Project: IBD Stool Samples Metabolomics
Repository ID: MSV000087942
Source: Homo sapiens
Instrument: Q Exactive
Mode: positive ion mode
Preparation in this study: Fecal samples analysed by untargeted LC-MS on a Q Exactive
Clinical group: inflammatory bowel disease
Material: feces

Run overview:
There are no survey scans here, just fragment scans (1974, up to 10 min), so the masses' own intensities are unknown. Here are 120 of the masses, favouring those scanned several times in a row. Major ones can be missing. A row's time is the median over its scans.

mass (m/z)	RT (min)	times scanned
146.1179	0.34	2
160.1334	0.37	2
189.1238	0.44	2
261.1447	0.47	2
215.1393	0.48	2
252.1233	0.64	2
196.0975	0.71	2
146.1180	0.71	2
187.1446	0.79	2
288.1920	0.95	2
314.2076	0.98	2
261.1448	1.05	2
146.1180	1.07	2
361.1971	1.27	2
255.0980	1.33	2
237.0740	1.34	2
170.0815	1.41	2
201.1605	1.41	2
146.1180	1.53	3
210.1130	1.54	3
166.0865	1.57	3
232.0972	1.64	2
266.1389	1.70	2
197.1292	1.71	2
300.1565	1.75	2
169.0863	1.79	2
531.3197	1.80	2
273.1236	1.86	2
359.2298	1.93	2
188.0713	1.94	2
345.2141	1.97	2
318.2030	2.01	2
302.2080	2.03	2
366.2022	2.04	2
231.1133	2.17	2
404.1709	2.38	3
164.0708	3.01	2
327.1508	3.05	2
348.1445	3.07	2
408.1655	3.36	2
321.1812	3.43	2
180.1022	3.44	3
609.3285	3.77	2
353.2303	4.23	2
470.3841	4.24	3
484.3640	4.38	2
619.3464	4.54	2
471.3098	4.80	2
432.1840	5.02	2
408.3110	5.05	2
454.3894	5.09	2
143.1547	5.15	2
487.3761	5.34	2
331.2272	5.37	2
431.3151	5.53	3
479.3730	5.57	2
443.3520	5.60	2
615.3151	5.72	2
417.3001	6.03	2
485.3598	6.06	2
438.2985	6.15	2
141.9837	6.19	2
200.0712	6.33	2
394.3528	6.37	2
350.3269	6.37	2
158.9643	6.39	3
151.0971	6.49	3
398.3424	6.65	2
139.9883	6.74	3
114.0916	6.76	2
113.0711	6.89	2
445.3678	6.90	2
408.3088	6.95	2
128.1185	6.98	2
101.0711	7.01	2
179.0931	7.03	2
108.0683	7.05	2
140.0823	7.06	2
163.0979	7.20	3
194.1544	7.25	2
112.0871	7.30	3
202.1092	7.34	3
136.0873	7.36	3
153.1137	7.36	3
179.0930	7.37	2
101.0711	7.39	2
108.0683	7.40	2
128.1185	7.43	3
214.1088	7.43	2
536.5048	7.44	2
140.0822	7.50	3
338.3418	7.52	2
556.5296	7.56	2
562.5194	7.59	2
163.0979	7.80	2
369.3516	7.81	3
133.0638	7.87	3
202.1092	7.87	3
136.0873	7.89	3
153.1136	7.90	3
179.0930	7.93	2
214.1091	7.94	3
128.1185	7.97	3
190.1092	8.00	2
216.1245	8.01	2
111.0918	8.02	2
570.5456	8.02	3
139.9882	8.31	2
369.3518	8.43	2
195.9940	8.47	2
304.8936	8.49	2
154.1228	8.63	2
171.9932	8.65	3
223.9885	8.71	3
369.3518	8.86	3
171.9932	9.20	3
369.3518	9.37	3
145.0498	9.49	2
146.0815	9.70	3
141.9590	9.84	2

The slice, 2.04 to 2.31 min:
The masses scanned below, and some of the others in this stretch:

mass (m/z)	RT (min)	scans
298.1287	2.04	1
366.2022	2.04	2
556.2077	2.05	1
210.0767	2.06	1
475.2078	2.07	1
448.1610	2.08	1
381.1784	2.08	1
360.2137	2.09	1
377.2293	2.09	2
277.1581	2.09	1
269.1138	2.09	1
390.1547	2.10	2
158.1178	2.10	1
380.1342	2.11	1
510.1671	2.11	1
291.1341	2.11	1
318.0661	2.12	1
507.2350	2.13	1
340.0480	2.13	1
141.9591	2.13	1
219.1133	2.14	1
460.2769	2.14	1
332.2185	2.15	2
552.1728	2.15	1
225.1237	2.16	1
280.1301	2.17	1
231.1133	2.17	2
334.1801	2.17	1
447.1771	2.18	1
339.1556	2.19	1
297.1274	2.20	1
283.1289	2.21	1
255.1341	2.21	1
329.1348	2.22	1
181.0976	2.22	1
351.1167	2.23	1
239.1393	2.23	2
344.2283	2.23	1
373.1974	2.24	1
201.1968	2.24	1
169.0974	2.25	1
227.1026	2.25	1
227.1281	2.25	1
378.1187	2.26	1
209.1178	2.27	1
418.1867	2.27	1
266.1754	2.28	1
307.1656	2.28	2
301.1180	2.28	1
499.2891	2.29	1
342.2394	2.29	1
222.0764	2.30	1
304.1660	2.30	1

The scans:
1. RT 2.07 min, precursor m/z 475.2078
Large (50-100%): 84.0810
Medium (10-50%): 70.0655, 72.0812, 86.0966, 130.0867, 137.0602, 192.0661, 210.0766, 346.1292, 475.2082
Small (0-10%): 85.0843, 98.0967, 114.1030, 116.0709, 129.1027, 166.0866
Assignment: Formula candidates: C24H31N2O8+ 0.58. If C24H31N2O8+: assigned ions: 346.1292 C18H20NO6+, 210.0766 C10H12NO4+, 192.0661 C10H10NO3+, 166.0866 C9H12NO2+, 137.0602 C8H9O2+, 130.0867 C6H12NO2+, 129.1027 C6H13N2O+, 116.0709 C5H10NO2+, 98.0967 C6H12N+, 86.0966 C5H12N+, 84.0810 C5H10N+, 72.0812 C4H10N+, 70.0655 C4H8N+.

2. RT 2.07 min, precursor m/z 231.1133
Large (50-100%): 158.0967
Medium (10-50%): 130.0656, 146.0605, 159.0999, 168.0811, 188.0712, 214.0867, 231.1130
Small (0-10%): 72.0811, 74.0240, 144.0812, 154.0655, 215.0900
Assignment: Putatively Tetrahydroharman-3-carboxylic acid (C13H14N2O2, [M+H]+): c1cccc2c3c([nH]c12)C(C)NC(C(=O)O)C3.
Peak assignments:
- 74.0240: C2H4NO2+ (loss of C11H11N)
- 130.0656: C9H8N+ indolylmethyl (quinolinium)
- 144.0812: C10H10N+ (loss of C3H5NO2)
- 146.0605: C9H8NO+ (loss of C4H7NO)
- 154.0655: C11H8N+ (loss of C2H7NO2)
- 158.0967: C11H12N+ (loss of C2H3NO2)
- 168.0811: C12H10N+ (loss of CH5NO2)
- 188.0712: C11H10NO2+ (loss of C2H5N)
- 214.0867: C13H12NO2+ (loss of NH3)
- 231.1130: precursor

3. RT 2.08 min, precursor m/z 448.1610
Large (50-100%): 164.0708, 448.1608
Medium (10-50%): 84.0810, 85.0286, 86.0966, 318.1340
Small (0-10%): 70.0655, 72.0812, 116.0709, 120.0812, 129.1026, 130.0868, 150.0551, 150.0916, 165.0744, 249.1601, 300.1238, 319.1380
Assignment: Small ions: 129.1026 C6H13N2O+, 120.0812 C8H10N+, 116.0709 C5H10NO2+, 86.0966 C5H12N+, 85.0286 C4H5O2+, 84.0810 C5H10N+, 72.0812 C4H10N+, 70.0655 C4H8N+.

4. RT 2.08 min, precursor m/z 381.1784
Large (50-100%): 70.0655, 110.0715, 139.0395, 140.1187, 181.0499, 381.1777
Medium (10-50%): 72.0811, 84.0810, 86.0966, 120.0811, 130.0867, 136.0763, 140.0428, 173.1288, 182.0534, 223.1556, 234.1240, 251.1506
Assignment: Small ions: 173.1288 C8H17N2O2+, 140.1187 C7H14N3+, 139.0395 C7H7O3+, 136.0763 C8H10NO+, 130.0867 C6H12NO2+, 120.0811 C8H10N+, 110.0715 C5H8N3+, 86.0966 C5H12N+, 84.0810 C5H10N+, 72.0811 C4H10N+, 70.0655 C4H8N+.

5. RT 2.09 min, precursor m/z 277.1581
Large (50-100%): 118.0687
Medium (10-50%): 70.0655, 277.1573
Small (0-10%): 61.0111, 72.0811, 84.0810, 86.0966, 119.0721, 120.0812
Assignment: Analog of Met-Leu (CSCCC(N)C(=O)NC(CC(C)C)C(=O)O); mass difference +14.0157, +CH2. That gives C12H24N2O3S ([M+H]+). Treat the relationship as a lead only.
Peak assignments:
- 61.0111: C2H5S+
- 70.0655: C4H8N+
- 84.0810: C5H10N+ (loss of C7H15NO3S)
- 86.0966: C5H12N+ (loss of C7H13NO3S)
- 118.0687: C5H12NS+ (loss of C7H13NO3)
- 120.0812: C8H10N+
- 277.1573: precursor

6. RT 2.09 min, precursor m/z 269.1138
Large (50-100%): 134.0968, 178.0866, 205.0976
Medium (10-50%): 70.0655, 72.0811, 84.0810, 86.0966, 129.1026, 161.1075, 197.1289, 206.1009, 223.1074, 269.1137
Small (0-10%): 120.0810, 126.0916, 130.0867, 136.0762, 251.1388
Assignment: C12H17N2O5+; most likely C12H16N2O5 as [M+H]+. No structure assigned.
Peak assignments:
- 70.0655: C4H8N+ (loss of C8H9NO5)
- 72.0811: C4H10N+ (loss of C8H7NO5)
- 84.0810: C5H10N+ (loss of C7H7NO5)
- 86.0966: C5H12N+ (loss of C7H5NO5)
- 120.0810: C8H10N+ (loss of C4H7NO5)
- 126.0916: C7H12NO+ (loss of C5H5NO4)
- 129.1026: C6H13N2O+ (loss of C6H4O4)
- 130.0867: C6H12NO2+ (loss of C6H5NO3)
- 134.0968: C9H12N+ (loss of C3H5NO5)
- 136.0762: C8H10NO+ (loss of C4H7NO4)
- 161.1075: C10H13N2+ (loss of C2H4O5)
- 178.0866: C10H12NO2+ (loss of C2H5NO3)
- 197.1289: C10H17N2O2+ (loss of C2O3)
- 205.0976: C11H13N2O2+ (loss of CH2O2 + H2O)
- 223.1074: C11H15N2O3+ (loss of CH2O2)
- 269.1137: precursor
Ranked candidates for C12H16N2O5 [M+H]+:
- 0.18 NC(CCCCn1c(C=O)ccc1C(=O)O)C(=O)O (in silico)
- 0.82 not listed

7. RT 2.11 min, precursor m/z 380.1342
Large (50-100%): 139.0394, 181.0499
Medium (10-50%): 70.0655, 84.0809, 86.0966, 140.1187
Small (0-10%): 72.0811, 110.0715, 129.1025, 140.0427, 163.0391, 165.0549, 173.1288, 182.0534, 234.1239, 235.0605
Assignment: Ion formula C18H22NO8+; adduct and structure open.
Peak assignments:
- 139.0394: C7H7O3+
- 163.0391: C9H7O3+
- 165.0549: C9H9O3+
- 181.0499: C9H9O4+ (loss of C9H13NO4)
- 235.0605: C12H11O5+ (loss of C6H11NO3)

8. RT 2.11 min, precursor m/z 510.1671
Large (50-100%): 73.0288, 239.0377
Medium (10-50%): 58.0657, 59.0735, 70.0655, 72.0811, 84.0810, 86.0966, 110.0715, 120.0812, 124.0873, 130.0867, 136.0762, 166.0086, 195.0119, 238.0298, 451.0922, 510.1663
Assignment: Formula candidates: C29H24N3O6+ 0.09. Small ions: 136.0762 C8H10NO+, 130.0867 C6H12NO2+, 124.0873 C6H10N3+, 120.0812 C8H10N+, 110.0715 C5H8N3+, 86.0966 C5H12N+, 84.0810 C5H10N+, 73.0288 C3H5O2+, 72.0811 C4H10N+, 70.0655 C4H8N+, 58.0657 C3H8N+.

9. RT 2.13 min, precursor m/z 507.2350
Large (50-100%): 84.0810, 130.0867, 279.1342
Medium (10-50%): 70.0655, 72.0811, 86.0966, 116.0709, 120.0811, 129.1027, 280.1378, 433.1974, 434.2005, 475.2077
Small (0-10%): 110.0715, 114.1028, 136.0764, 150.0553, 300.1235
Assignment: Small ions: 136.0764 C8H10NO+, 130.0867 C6H12NO2+, 129.1027 C6H13N2O+, 120.0811 C8H10N+, 116.0709 C5H10NO2+, 114.1028 C5H12N3+, 110.0715 C5H8N3+, 86.0966 C5H12N+, 84.0810 C5H10N+, 72.0811 C4H10N+, 70.0655 C4H8N+.

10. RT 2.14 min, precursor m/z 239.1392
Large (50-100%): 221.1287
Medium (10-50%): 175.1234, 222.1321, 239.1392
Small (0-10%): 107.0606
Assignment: C12H19N2O3+; most likely C12H18N2O3 as [M+H]+. No structure assigned.
Peak assignments:
- 107.0606: C6H7N2+ (loss of C6H12O3)
- 175.1234: C11H15N2+ (loss of CH2O2 + H2O)
- 221.1287: C12H17N2O2+ (loss of H2O)
- 239.1392: precursor

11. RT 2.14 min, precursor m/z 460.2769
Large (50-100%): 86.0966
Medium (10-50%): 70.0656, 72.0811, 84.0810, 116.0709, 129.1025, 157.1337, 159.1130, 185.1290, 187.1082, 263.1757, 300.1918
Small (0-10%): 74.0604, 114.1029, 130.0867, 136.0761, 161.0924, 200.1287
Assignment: C20H38N5O7+; most likely C20H37N5O7 as [M+H]+. No structure assigned.
Peak assignments:
- 70.0656: C4H8N+
- 72.0811: C4H10N+
- 74.0604: C3H8NO+
- 84.0810: C5H10N+
- 86.0966: C5H12N+
- 114.1029: C5H12N3+
- 116.0709: C5H10NO2+
- 129.1025: C6H13N2O+
- 130.0867: C6H12NO2+
- 136.0761: C8H10NO+
- 157.1337: C8H17N2O+
- 159.1130: C7H15N2O2+
- 161.0924: C6H13N2O3+
- 185.1290: C9H17N2O2+
- 187.1082: C8H15N2O3+
- 200.1287: C10H18NO3+
- 263.1757: C15H23N2O2+ (loss of C5H15N3O5)
- 300.1918: C14H26N3O4+ (loss of C6H12N2O3)
Ranked candidates for C20H37N5O7 [M+H]+:
- 0.11 CCC(C)C(NC(=O)C(NC(=O)C(N)CO)C(C)C)C(=O)NC(C)C(=O)NC(C)C(=O)O (in silico)
- 0.89 not listed

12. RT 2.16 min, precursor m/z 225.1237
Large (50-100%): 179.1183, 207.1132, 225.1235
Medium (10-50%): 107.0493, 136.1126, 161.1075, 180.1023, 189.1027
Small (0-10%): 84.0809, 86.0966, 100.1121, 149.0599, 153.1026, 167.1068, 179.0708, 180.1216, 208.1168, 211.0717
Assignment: C11H17N2O3+; most likely C11H16N2O3 as [M+H]+. No structure assigned.
Peak assignments:
- 84.0809: C5H10N+ (loss of C6H7NO3)
- 86.0966: C5H12N+ (loss of C6H5NO3)
- 100.1121: C6H14N+ (loss of C5H3NO3)
- 107.0493: C7H7O+ (loss of C4H10N2O2)
- 136.1126: C9H14N+ (loss of C2H3NO3)
- 149.0599: C9H9O2+ (loss of C2H8N2O)
- 153.1026: C8H13N2O+ (loss of C3H4O2)
- 161.1075: C10H13N2+ (loss of CH2O2 + H2O)
- 167.1068: C10H15O2+ (loss of CH2N2O)
- 179.0708: C10H11O3+ (loss of CH6N2)
- 179.1183: C10H15N2O+ (loss of CH2O2)
- 180.1023: C10H14NO2+ (loss of CH3NO)
- 189.1027: C11H13N2O+ (loss of 2 H2O)
- 207.1132: C11H15N2O2+ (loss of H2O)
- 225.1235: precursor

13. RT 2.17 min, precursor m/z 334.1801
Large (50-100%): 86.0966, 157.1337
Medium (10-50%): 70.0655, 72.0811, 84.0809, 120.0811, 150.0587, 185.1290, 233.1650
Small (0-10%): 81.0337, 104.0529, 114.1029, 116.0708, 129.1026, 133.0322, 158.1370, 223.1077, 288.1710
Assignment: C14H28N3O4S+; most likely C14H27N3O4S as [M+H]+. No structure assigned.
Peak assignments:
- 70.0655: C4H8N+
- 72.0811: C4H10N+
- 81.0337: C5H5O+
- 84.0809: C5H10N+
- 86.0966: C5H12N+
- 104.0529: C4H10NS+
- 114.1029: C5H12N3+
- 116.0708: C5H10NO2+
- 120.0811: C8H10N+
- 129.1026: C6H13N2O+
- 133.0322: C5H9O2S+
- 150.0587: C5H12NO2S+ (loss of C9H16N2O2)
- 157.1337: C8H17N2O+ (loss of C6H11NO3S)
- 185.1290: C9H17N2O2+ (loss of C5H11NO2S)
- 223.1077: C11H15N2O3+
- 233.1650: C14H21N2O+

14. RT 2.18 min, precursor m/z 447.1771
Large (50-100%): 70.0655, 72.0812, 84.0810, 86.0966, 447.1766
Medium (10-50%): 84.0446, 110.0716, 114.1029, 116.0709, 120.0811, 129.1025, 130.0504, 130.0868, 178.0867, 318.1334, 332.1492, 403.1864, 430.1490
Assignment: Best ion formula, uncertain: C22H27N2O8+. This spectrum alone may not be enough to confirm it.
Peak assignments:
- 70.0655: C4H8N+
- 72.0812: C4H10N+
- 84.0446: C4H6NO+
- 84.0810: C5H10N+
- 86.0966: C5H12N+
- 116.0709: C5H10NO2+
- 120.0811: C8H10N+
- 129.1025: C6H13N2O+
- 130.0504: C5H8NO3+
- 130.0868: C6H12NO2+
- 178.0867: C10H12NO2+
- 318.1334: C17H20NO5+ (loss of C5H7NO3)
- 332.1492: C18H22NO5+ (loss of C4H5NO3)
- 403.1864: C21H27N2O6+ (loss of CO2)
- 430.1490: C22H24NO8+ (loss of NH3)
- 447.1766: precursor

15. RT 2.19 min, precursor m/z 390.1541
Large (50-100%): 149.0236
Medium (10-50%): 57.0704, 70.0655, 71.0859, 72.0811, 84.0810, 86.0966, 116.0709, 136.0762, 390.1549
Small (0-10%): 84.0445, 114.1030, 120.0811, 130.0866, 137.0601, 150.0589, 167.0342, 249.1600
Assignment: Small ions: 137.0601 C8H9O2+, 136.0762 C8H10NO+, 130.0866 C6H12NO2+, 120.0811 C8H10N+, 116.0709 C5H10NO2+, 114.1030 C5H12N3+, 86.0966 C5H12N+, 84.0810 C5H10N+, 84.0445 C4H6NO+, 72.0811 C4H10N+, 71.0859 C5H11+, 70.0655 C4H8N+, 57.0704 C4H9+.

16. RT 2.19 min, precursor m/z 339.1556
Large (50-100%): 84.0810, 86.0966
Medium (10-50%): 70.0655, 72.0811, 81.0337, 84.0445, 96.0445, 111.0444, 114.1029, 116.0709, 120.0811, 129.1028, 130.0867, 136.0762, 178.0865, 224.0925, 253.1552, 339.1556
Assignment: C16H23N2O6+; most likely C16H22N2O6 as [M+H]+. No structure assigned.
Peak assignments:
- 70.0655: C4H8N+
- 72.0811: C4H10N+
- 81.0337: C5H5O+
- 84.0445: C4H6NO+
- 84.0810: C5H10N+
- 86.0966: C5H12N+
- 96.0445: C5H6NO+
- 111.0444: C6H7O2+
- 116.0709: C5H10NO2+
- 120.0811: C8H10N+
- 129.1028: C6H13N2O+
- 130.0867: C6H12NO2+
- 136.0762: C8H10NO+
- 178.0865: C10H12NO2+ (loss of C6H11NO4)
- 224.0925: C11H14NO4+ (loss of C5H9NO2)
- 253.1552: C13H21N2O3+ (loss of C3H2O3)
- 339.1556: precursor

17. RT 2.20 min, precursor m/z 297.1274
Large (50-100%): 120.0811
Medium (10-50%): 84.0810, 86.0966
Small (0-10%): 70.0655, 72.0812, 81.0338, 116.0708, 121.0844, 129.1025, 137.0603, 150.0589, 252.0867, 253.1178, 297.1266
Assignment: Tentative: H-Phe-Met-OH (C14H20N2O3S, [M+H]+), CSCCC(NC(=O)C(N)Cc1ccccc1)C(=O)O, or a close isomer.
Peak assignments:
- 70.0655: C4H8N+
- 72.0812: C4H10N+
- 84.0810: C5H10N+
- 86.0966: C5H12N+
- 120.0811: C8H10N+ (loss of C6H11NO3S)
- 150.0589: C5H12NO2S+ (loss of C9H9NO)
- 297.1266: precursor

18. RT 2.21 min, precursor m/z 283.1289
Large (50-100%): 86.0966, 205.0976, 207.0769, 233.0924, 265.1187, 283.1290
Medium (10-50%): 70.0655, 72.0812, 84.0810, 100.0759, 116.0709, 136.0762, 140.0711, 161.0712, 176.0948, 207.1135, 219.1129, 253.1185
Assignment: C13H19N2O5+; most likely C13H18N2O5 as [M+H]+. No structure assigned.
Peak assignments:
- 70.0655: C4H8N+
- 72.0812: C4H10N+
- 84.0810: C5H10N+ (loss of C8H9NO5)
- 86.0966: C5H12N+ (loss of C8H7NO5)
- 100.0759: C5H10NO+ (loss of C8H9NO4)
- 116.0709: C5H10NO2+ (loss of C8H9NO3)
- 136.0762: C8H10NO+ (loss of C5H9NO4)
- 140.0711: C7H10NO2+ (loss of C6H9NO3)
- 161.0712: C9H9N2O+ (loss of C4H10O4)
- 176.0948: C10H12N2O+•
- 205.0976: C11H13N2O2+ (loss of C2H6O3)
- 207.0769: C10H11N2O3+ (loss of C3H8O2)
- 207.1135: C11H15N2O2+ (loss of C2H4O3)
- 219.1129: C12H15N2O2+ (loss of CH2O2 + H2O)
- 233.0924: C12H13N2O3+
- 253.1185: C12H17N2O4+ (loss of CH2O)
- 265.1187: C13H17N2O4+ (loss of H2O)
- 283.1290: precursor

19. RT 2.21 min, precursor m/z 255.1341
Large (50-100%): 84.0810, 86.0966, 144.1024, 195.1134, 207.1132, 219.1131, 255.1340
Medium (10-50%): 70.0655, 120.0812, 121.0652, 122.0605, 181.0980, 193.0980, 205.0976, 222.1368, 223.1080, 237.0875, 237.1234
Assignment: Ion formula C12H19N2O4+; adduct and structure open.
Peak assignments:
- 70.0655: C4H8N+ (loss of C8H11NO4)
- 84.0810: C5H10N+ (loss of C7H9NO4)
- 86.0966: C5H12N+ (loss of C7H7NO4)
- 120.0812: C8H10N+ (loss of C4H9NO4)
- 121.0652: C8H9O+ (loss of C4H10N2O3)
- 122.0605: C7H8NO+ (loss of C5H11NO3)
- 144.1024: C7H14NO2+ (loss of C5H5NO2)
- 181.0980: C9H13N2O2+ (loss of C3H6O2)
- 193.0980: C10H13N2O2+ (loss of C2H6O2)
- 195.1134: C10H15N2O2+ (loss of C2H4O2)
- 205.0976: C11H13N2O2+
- 207.1132: C11H15N2O2+ (loss of CH4O2)
- 219.1131: C12H15N2O2+ (loss of 2 H2O)
- 223.1080: C11H15N2O3+ (loss of CH4O)
- 237.1234: C12H17N2O3+ (loss of H2O)
- 255.1340: precursor

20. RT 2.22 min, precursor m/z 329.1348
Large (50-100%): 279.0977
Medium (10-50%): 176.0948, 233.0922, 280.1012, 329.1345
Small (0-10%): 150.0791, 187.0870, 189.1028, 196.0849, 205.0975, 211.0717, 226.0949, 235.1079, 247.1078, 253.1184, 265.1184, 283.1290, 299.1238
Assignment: Ion formula C14H21N2O7+; adduct and structure open.
Peak assignments:
- 176.0948: C10H12N2O+•
- 187.0870: C11H11N2O+
- 189.1028: C11H13N2O+ (loss of C3H8O6)
- 205.0975: C11H13N2O2+ (loss of C3H8O5)
- 211.0717: C9H11N2O4+ (loss of C5H10O3)
- 233.0922: C12H13N2O3+
- 235.1079: C12H15N2O3+ (loss of C2H6O4)
- 247.1078: C13H15N2O3+
- 253.1184: C12H17N2O4+ (loss of C2H4O3)
- 265.1184: C13H17N2O4+ (loss of CH2O2 + H2O)
- 279.0977: C13H15N2O5+
- 283.1290: C13H19N2O5+ (loss of CH2O2)
- 299.1238: C13H19N2O6+ (loss of CH2O)
- 329.1345: precursor

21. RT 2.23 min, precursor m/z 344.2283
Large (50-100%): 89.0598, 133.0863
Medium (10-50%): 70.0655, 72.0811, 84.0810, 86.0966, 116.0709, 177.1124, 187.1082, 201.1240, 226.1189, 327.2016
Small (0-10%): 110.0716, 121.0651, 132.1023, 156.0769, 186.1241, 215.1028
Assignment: Ion formula C14H34NO8+; adduct and structure open.
Peak assignments:
- 89.0598: C4H9O2+
- 121.0651: C8H9O+
- 133.0863: C6H13O3+
- 177.1124: C8H17O4+
- 327.2016: C14H31O8+ (loss of NH3)

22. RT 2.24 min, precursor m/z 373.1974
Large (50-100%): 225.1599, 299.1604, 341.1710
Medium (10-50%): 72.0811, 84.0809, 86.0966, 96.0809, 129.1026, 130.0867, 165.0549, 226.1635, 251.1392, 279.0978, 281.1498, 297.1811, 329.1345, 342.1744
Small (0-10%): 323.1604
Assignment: Best ion formula, uncertain: C17H29N2O7+.
Peak assignments:
- 72.0811: C4H10N+
- 84.0809: C5H10N+
- 86.0966: C5H12N+
- 96.0809: C6H10N+
- 129.1026: C6H13N2O+
- 130.0867: C6H12NO2+
- 165.0549: C9H9O3+
- 225.1599: C12H21N2O2+ (loss of C5H8O5)
- 251.1392: C13H19N2O3+ (loss of C4H10O4)
- 281.1498: C14H21N2O4+ (loss of C3H8O3)
- 297.1811: C15H25N2O4+ (loss of C2H4O3)
- 299.1604: C14H23N2O5+ (loss of C3H6O2)
- 323.1604: C16H23N2O5+
- 329.1345: C14H21N2O7+ (loss of C3H8)
- 341.1710: C16H25N2O6+ (loss of CH4O)

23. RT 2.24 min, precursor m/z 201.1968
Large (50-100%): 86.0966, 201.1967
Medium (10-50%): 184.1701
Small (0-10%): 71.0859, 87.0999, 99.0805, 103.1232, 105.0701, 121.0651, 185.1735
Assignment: C11H24N2O, [M+H]+: CCCCCC(=O)NCCCCCN or an isomer (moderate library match).
Peak assignments:
- 71.0859: C5H11+ (loss of C6H14N2O)
- 86.0966: C5H12N+ (loss of C6H13NO)
- 99.0805: C6H11O+ (loss of C5H14N2)
- 103.1232: C5H15N2+ (loss of C6H10O)
- 184.1701: C11H22NO+ (loss of NH3)
- 201.1967: precursor

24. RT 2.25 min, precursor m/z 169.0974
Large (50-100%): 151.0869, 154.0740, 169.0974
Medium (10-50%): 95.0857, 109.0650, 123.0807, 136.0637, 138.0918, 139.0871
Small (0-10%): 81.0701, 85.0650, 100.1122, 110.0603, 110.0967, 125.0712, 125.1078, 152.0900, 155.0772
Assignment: C8H13N2O2+; most likely C8H12N2O2 as [M+H]+. No structure assigned.
Peak assignments:
- 81.0701: C6H9+ (loss of C2H4N2O2)
- 85.0650: C5H9O+ (loss of C3H4N2O)
- 95.0857: C7H11+ (loss of CH2N2O2)
- 109.0650: C7H9O+ (loss of CH4N2O)
- 110.0603: C6H8NO+ (loss of C2H5NO)
- 110.0967: C7H12N+ (loss of CHNO2)
- 125.0712: C6H9N2O+ (loss of C2H4O)
- 125.1078: C7H13N2+ (loss of CO2)
- 136.0637: C7H8N2O+•
- 139.0871: C7H11N2O+ (loss of CH2O)
- 151.0869: C8H11N2O+ (loss of H2O)
- 154.0740: C7H10N2O2+•
- 169.0974: precursor

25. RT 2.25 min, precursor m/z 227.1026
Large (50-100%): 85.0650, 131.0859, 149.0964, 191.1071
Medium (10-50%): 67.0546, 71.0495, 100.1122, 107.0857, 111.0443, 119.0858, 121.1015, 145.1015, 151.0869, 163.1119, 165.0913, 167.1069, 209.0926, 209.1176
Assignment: Best ion formula, uncertain: C10H15N2O4+.

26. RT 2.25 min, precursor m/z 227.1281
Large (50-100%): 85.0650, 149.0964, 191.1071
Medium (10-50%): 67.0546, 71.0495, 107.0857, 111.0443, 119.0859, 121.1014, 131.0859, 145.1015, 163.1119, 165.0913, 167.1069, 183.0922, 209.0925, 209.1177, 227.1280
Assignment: Formula C12H18O4, ion [M+H]+. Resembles 12-hydroxyjasmonic acid (O=C(O)CC1CCC(=O)C1CC=CCCO) but not peak for peak; possibly an isomer.
Peak assignments:
- 67.0546: C5H7+ (loss of C7H12O4)
- 71.0495: C4H7O+ (loss of C8H12O3)
- 85.0650: C5H9O+ (loss of C7H10O3)
- 111.0443: C6H7O2+ (loss of C6H12O2)
- 119.0859: C9H11+ (loss of C3H8O4)
- 131.0859: C10H11+
- 145.1015: C11H13+
- 149.0964: C10H13O+ (loss of C2H6O3)
- 163.1119: C11H15O+ (loss of CH2O2 + H2O)
- 165.0913: C10H13O2+ (loss of C2H6O2)
- 167.1069: C10H15O2+ (loss of C2H4O2)
- 191.1071: C12H15O2+ (loss of 2 H2O)
- 209.1177: C12H17O3+ (loss of H2O)
- 227.1280: precursor

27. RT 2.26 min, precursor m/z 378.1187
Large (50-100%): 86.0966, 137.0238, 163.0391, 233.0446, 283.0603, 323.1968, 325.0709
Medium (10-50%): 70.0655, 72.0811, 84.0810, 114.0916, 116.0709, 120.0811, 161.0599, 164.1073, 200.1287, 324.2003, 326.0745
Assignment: Ion formula C18H20NO8+; adduct and structure open.
Peak assignments:
- 137.0238: C7H5O3+
- 161.0599: C10H9O2+
- 163.0391: C9H7O3+
- 164.1073: C10H14NO+
- 233.0446: C12H9O5+ (loss of C6H11NO3)
- 283.0603: C16H11O5+
- 325.0709: C18H13O6+ (loss of 2 H2O + NH3)

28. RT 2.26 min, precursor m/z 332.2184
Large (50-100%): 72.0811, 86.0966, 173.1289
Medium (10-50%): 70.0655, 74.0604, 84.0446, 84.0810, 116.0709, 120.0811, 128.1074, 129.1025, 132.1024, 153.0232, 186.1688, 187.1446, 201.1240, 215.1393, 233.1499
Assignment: C15H30N3O5+; most likely C15H29N3O5 as [M+H]+. No structure assigned. Class: Polypeptides.
Peak assignments:
- 70.0655: C4H8N+
- 72.0811: C4H10N+
- 74.0604: C3H8NO+
- 84.0446: C4H6NO+
- 84.0810: C5H10N+
- 86.0966: C5H12N+
- 116.0709: C5H10NO2+
- 120.0811: C8H10N+
- 128.1074: C7H14NO+
- 129.1025: C6H13N2O+
- 132.1024: C6H14NO2+
- 173.1289: C8H17N2O2+ (loss of C7H13NO3)
- 187.1446: C9H19N2O2+ (loss of C6H11NO3)
- 201.1240: C9H17N2O3+ (loss of C6H13NO2)
- 215.1393: C10H19N2O3+ (loss of C5H11NO2)
- 233.1499: C10H21N2O4+ (loss of C5H9NO)
Ranked candidates for C15H29N3O5 [M+H]+:
- 0.12 Val-Thr-Leu, CC(C)CC(NC(=O)C(NC(=O)C(N)C(C)C)C(C)O)C(=O)O
- 0.05 Val-Thr-Ile, CCC(C)C(NC(=O)C(NC(=O)C(N)C(C)C)C(C)O)C(=O)O
- 0.83 not listed

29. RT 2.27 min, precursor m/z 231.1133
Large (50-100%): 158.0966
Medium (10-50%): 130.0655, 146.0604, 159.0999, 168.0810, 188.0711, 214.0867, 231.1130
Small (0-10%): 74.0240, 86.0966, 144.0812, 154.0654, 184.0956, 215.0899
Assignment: C13H14N2O2, seen as [M+H]+. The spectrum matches Tetrahydroharman-3-carboxylic acid, CC1NC(C(=O)O)Cc2c1[nH]c1ccccc21 (MSI level 2).
Peak assignments:
- 74.0240: C2H4NO2+ (loss of C11H11N)
- 130.0655: C9H8N+ indolylmethyl (quinolinium)
- 144.0812: C10H10N+ (loss of C3H5NO2)
- 146.0604: C9H8NO+ (loss of C4H7NO)
- 154.0654: C11H8N+ (loss of C2H7NO2)
- 158.0966: C11H12N+ (loss of C2H3NO2)
- 168.0810: C12H10N+ (loss of CH5NO2)
- 188.0711: C11H10NO2+ (loss of C2H5N)
- 214.0867: C13H12NO2+ (loss of NH3)
- 231.1130: precursor

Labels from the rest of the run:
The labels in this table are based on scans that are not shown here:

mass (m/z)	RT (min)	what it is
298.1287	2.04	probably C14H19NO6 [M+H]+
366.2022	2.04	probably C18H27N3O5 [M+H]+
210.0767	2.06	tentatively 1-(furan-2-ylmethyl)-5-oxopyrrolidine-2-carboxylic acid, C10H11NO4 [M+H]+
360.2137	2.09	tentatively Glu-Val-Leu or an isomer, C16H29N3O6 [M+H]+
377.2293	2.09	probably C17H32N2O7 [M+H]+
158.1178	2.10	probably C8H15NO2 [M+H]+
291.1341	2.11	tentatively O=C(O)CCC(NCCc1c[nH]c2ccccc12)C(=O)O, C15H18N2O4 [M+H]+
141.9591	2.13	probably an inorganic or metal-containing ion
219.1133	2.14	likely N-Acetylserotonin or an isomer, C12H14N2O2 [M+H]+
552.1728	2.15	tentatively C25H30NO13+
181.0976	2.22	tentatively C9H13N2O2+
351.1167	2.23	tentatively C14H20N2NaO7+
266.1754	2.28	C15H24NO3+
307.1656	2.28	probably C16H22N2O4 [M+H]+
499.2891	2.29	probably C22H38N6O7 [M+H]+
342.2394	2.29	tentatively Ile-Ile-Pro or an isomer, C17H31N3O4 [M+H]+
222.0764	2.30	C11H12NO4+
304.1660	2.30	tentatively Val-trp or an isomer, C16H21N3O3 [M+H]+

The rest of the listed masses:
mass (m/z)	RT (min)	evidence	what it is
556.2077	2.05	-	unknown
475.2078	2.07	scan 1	unknown
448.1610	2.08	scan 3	unknown
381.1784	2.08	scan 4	unknown
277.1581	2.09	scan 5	probably C12H24N2O3S [M+H]+
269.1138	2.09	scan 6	probably C12H16N2O5 [M+H]+
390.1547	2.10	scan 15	unknown
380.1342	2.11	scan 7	C18H22NO8+
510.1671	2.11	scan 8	unknown
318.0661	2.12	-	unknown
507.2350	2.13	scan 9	unknown
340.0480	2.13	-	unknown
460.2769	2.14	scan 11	probably C20H37N5O7 [M+H]+
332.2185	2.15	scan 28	probably C15H29N3O5 [M+H]+
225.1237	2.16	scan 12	probably C11H16N2O3 [M+H]+
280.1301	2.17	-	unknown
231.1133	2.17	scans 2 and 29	putatively Tetrahydroharman-3-carboxylic acid, C13H14N2O2 [M+H]+
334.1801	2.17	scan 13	probably C14H27N3O4S [M+H]+
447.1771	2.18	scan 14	tentatively C22H27N2O8+
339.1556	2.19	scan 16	probably C16H22N2O6 [M+H]+
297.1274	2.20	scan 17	tentatively H-Phe-Met-OH or an isomer, C14H20N2O3S [M+H]+
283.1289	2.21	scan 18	probably C13H18N2O5 [M+H]+
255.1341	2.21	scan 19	C12H19N2O4+
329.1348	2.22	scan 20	C14H21N2O7+
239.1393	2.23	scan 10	probably C12H18N2O3 [M+H]+
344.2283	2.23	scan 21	C14H34NO8+
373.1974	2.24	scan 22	tentatively C17H29N2O7+
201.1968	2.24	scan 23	tentatively CCCCCC(=O)NCCCCCN or an isomer, C11H24N2O [M+H]+
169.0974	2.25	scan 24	probably C8H12N2O2 [M+H]+
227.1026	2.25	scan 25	tentatively C10H15N2O4+
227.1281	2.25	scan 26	tentatively 12-hydroxyjasmonic acid or an isomer, C12H18O4 [M+H]+
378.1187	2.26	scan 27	C18H20NO8+
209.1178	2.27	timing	probably [M+H-H2O]+ of the molecule that gives 227.1281 (tentatively 12-hydroxyjasmonic acid or an isomer)
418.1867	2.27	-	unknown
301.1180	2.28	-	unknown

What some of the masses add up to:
- At 2.25 min, 2 masses probably come from one molecule, tentatively 12-hydroxyjasmonic acid or an isomer (C12H18O4): 227.1281 [M+H]+ and 209.1178 [M+H-H2O]+.